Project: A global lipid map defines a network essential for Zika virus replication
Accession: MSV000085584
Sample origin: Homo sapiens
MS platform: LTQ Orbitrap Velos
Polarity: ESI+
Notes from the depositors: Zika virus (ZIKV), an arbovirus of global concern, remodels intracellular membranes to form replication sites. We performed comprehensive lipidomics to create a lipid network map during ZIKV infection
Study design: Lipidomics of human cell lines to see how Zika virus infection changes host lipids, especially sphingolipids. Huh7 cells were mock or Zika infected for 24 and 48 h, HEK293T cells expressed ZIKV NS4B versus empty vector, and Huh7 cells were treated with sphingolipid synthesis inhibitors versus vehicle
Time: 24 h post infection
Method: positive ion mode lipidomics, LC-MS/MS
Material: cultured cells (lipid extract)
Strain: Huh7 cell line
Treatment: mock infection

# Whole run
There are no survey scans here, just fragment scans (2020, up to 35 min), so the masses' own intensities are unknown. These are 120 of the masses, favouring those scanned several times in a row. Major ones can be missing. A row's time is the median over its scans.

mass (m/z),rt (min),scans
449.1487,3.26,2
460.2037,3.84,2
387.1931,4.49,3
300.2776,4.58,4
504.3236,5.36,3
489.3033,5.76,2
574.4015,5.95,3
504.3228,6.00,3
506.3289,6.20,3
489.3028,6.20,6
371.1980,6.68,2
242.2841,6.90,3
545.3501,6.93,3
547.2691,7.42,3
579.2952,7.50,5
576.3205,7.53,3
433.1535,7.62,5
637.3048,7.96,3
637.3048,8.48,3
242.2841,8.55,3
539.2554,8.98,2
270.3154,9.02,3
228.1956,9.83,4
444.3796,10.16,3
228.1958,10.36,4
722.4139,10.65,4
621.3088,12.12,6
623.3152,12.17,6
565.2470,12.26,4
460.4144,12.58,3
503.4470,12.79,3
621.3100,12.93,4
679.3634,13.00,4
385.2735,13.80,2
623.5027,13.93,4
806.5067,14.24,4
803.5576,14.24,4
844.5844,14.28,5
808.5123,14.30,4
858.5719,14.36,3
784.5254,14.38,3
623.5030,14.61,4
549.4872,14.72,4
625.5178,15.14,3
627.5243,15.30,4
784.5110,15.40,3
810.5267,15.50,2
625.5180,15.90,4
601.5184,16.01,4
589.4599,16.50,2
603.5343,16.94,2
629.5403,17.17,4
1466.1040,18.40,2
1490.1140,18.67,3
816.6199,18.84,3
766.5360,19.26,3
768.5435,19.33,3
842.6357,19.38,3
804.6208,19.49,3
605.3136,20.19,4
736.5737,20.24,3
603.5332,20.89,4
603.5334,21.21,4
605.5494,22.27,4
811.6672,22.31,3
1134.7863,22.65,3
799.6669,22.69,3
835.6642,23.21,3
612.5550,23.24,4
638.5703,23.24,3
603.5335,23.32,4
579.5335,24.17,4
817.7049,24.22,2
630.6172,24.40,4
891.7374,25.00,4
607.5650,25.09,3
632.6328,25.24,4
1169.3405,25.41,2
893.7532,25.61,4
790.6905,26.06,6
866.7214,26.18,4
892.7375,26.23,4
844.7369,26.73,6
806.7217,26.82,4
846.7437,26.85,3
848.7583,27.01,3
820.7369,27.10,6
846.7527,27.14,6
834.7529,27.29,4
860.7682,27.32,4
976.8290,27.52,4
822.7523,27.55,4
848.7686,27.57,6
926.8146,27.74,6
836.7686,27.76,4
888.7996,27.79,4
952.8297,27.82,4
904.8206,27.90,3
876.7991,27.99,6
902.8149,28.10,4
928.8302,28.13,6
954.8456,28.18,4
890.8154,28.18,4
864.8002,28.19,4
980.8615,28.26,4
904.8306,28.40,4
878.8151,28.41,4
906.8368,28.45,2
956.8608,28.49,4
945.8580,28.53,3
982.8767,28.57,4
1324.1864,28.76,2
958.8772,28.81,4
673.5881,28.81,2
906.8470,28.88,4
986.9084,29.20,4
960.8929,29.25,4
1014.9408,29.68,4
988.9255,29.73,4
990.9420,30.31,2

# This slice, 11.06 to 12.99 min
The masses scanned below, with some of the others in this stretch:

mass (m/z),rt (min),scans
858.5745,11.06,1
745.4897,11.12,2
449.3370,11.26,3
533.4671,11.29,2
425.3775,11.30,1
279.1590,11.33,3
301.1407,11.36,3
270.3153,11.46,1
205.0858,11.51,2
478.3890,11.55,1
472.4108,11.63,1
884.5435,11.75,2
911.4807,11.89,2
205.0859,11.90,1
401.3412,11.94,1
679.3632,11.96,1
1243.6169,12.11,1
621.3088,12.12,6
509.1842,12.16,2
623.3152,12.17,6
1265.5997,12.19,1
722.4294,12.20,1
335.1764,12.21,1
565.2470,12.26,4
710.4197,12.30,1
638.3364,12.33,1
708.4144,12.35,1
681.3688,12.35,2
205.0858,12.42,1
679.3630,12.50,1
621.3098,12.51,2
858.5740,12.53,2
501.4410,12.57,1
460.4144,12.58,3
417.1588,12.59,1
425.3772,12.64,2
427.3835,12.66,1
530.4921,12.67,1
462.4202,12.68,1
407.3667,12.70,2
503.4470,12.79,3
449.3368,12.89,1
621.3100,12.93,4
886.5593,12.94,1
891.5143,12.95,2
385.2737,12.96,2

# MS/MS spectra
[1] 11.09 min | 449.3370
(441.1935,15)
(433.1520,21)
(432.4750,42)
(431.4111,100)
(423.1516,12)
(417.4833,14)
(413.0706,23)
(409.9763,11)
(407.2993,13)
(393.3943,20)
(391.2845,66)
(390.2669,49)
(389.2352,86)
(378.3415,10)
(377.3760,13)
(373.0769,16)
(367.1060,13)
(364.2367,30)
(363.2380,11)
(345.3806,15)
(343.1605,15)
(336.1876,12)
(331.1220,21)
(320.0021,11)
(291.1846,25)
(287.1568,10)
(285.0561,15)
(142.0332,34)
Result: Ion formula probably C26H45N2O4+. This scan alone may not settle the call. Some main peaks are unassigned, so the spectrum may be mixed.

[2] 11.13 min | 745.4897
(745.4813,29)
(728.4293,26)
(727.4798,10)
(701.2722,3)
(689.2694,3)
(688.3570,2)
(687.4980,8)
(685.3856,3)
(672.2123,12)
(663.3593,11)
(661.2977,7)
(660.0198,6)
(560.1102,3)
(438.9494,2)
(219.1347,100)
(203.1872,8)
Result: Tentative formulas, best first: C42H70N2O7P+, score 0.22.

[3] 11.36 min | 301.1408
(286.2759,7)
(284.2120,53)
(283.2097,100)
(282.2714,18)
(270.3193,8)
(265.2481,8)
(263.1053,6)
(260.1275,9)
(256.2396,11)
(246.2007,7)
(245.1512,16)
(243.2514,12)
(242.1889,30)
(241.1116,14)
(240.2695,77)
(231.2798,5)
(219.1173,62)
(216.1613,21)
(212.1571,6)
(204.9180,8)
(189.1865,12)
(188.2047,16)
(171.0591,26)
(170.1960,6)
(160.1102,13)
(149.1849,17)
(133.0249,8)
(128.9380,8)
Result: Ion formula C16H22NaO4+; adduct and structure open. Another ion of the same compound would help confirm this. Some main peaks are unassigned, so the spectrum may be mixed.

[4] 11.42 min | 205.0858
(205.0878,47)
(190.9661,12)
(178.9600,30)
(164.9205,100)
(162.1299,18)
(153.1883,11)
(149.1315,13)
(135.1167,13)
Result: Reads as inorganic or metal-containing ion. This scan alone may not settle the call.

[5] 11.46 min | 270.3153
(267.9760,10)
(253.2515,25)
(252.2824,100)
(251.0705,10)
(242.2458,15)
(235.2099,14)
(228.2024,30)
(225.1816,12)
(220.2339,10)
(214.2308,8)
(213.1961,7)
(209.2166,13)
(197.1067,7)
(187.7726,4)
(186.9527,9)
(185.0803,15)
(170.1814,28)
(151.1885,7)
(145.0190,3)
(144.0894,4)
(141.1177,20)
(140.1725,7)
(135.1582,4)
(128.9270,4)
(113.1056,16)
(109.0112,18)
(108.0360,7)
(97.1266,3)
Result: Ion formula probably C18H40N+. Some main peaks are unassigned, so the spectrum may be mixed.

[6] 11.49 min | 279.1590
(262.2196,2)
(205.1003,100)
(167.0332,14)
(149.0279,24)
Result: Ion formula probably C16H23O4+.

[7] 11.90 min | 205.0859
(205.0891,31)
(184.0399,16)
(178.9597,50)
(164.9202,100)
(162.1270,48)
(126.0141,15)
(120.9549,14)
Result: Reads as inorganic or metal-containing ion. This scan alone may not settle the call.

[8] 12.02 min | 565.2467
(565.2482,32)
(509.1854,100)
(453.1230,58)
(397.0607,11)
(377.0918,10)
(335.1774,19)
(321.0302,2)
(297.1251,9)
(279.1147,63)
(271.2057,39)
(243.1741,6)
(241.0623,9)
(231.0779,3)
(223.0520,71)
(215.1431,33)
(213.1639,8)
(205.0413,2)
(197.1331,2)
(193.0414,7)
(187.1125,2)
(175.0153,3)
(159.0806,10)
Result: Neutral losses: C4H8 to 509.1854. Peaks explained: 509.1854 C25H35O7P2+, 453.1230 C21H27O7P2+, 279.1147 C15H20O3P+, 271.2057 C19H27O+, 223.0520 C11H12O3P+, 215.1431 C15H19O+. Ion formula probably C29H43O7P2+.

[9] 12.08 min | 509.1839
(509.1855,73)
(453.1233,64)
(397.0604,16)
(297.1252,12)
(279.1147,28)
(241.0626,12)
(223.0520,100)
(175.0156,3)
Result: Reads as metal adduct ion.

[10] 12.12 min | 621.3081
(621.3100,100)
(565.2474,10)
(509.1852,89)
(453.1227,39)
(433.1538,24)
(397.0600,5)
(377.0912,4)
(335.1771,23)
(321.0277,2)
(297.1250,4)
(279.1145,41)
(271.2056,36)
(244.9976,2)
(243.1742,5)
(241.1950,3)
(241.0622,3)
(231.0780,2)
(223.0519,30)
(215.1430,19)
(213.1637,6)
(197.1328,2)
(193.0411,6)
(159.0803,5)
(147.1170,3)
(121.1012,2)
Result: Ion C33H51O7P2+, likely [M+H]+ of C33H50O7P2; structure open.

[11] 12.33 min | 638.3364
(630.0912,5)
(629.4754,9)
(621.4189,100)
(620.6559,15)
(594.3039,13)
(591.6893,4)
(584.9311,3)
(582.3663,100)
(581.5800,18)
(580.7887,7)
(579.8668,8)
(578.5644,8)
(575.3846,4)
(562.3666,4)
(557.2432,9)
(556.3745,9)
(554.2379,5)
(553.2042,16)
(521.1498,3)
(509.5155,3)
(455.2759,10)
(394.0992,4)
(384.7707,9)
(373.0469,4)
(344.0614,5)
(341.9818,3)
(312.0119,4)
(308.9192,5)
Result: Ion formula probably C33H54NO7P2+. Another ion of the same compound would help confirm this. Some main peaks are unassigned, so the spectrum may be mixed.

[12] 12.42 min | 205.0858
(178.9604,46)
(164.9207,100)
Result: Reads as inorganic or metal-containing ion.

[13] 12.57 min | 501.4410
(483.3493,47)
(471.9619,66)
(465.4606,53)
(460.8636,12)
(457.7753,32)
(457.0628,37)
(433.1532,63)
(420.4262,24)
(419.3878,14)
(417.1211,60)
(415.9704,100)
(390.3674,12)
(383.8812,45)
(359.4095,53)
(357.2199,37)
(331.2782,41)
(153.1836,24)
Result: Ion formula C32H57N2O2+; adduct and structure open. Another ion of the same compound would help confirm this. Some main peaks are unassigned, so the spectrum may be mixed.

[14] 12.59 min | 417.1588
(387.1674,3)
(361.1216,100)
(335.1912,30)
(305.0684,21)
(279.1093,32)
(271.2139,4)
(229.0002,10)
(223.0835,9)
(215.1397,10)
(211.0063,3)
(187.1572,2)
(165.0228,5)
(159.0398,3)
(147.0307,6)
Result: Ion formula probably C19H31O6P2+. This scan alone may not settle the call. Some main peaks are unassigned, so the spectrum may be mixed.

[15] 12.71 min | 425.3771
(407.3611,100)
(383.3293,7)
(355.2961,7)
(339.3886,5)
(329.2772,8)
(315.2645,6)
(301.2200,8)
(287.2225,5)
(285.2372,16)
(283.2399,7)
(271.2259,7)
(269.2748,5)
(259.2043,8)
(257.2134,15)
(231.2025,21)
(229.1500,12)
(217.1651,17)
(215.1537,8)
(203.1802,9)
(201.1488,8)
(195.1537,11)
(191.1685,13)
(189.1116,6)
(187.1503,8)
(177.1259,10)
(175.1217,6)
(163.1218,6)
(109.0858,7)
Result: Fragments: 383.3293 C27H43O+, 203.1802 C15H23+. Ion formula probably C30H49O+. Some main peaks are unassigned, so the spectrum may be mixed.

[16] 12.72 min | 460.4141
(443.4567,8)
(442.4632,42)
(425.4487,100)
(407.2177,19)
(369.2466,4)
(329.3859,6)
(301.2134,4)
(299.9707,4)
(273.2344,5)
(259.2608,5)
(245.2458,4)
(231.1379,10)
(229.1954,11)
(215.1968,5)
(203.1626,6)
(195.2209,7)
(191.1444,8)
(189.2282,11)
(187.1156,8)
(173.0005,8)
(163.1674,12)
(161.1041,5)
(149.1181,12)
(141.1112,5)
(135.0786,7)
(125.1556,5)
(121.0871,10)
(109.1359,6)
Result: Assigned ions: 231.1379 C15H19O2+, 229.1954 C17H25+. Ion formula probably C30H54NO2+. Some main peaks are unassigned, so the spectrum may be mixed.

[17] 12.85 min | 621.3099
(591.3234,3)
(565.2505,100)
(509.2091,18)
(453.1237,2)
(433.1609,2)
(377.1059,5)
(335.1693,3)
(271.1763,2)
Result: Ion formula probably C33H51O7P2+. This scan alone may not settle the call.

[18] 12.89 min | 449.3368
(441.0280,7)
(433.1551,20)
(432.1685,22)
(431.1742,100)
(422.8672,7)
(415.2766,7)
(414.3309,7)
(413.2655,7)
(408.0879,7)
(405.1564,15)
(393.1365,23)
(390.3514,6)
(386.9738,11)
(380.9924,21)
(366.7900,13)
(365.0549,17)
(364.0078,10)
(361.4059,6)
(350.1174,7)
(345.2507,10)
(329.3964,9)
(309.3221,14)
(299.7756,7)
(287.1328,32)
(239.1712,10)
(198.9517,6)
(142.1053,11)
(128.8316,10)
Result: Ion formula probably C26H45N2O4+. This scan alone may not settle the call. Some main peaks are unassigned, so the spectrum may be mixed.

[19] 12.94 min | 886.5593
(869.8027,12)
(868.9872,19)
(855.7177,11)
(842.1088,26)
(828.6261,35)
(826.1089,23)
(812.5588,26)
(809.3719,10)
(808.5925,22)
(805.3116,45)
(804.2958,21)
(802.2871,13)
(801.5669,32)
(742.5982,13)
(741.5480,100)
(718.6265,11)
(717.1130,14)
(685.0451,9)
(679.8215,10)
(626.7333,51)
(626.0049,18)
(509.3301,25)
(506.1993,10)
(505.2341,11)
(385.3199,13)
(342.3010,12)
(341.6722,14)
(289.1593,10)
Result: Neutral losses: C2H2O3 to 812.5588. Ion formula probably C50H81NO10P+. Another ion of the same compound would help confirm this.

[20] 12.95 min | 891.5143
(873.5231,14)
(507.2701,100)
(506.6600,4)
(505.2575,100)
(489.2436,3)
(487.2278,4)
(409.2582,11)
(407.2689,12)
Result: Ion C50H77NaO10P+, likely [M+Na]+ of C50H77O10P; structure open. This scan alone may not settle the call.

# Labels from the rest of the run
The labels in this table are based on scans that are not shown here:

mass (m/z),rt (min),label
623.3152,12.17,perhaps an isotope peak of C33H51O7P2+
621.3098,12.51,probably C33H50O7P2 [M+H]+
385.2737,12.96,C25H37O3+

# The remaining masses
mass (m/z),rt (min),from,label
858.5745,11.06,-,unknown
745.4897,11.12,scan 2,unknown
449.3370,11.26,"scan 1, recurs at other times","tentatively C26H45N2O4+ (the spectrum may be mixed) (perhaps background, or a peak's tail)"
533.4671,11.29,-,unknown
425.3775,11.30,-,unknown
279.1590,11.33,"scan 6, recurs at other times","tentatively C16H23O4+ (perhaps background, or a peak's tail)"
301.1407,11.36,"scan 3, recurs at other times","probably C16H22NaO4+ (the spectrum may be mixed) (perhaps background, or a peak's tail)"
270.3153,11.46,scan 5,tentatively C18H40N+ (the spectrum may be mixed)
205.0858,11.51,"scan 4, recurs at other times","probably an inorganic or metal-containing ion (perhaps background, or a peak's tail)"
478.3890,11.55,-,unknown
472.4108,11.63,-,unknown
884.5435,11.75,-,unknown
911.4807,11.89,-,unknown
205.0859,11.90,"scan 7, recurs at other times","probably an inorganic or metal-containing ion (perhaps background, or a peak's tail)"
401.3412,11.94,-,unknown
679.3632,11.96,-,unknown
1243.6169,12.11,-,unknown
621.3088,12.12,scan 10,probably C33H50O7P2 [M+H]+
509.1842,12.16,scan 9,probably a metal adduct ion
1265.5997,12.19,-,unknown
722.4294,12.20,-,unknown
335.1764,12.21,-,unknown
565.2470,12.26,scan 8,tentatively C29H43O7P2+
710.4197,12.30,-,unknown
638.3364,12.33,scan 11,tentatively C33H54NO7P2+ (the spectrum may be mixed)
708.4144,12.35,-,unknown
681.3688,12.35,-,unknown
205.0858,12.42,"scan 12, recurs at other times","probably an inorganic or metal-containing ion (perhaps background, or a peak's tail)"
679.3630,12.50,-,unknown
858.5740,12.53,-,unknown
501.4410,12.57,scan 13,probably C32H57N2O2+ (the spectrum may be mixed)
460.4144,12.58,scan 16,tentatively C30H54NO2+ (the spectrum may be mixed)
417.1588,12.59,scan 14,tentatively C19H31O6P2+ (the spectrum may be mixed)
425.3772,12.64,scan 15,tentatively C30H49O+ (the spectrum may be mixed)
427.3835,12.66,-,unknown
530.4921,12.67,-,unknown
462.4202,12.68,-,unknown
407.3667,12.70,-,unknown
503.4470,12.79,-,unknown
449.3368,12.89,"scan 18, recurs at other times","tentatively C26H45N2O4+ (the spectrum may be mixed) (perhaps background, or a peak's tail)"
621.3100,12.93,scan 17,tentatively C33H51O7P2+
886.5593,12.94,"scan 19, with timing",probably [M+NH4]+ of the molecule that gives 891.5143 (C50H77O10P)
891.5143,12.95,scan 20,probably C50H77O10P [M+Na]+

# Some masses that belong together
- At 12.95 min, 2 masses probably come from one molecule, C50H77O10P: 891.5143 [M+Na]+ and 886.5593 [M+NH4]+.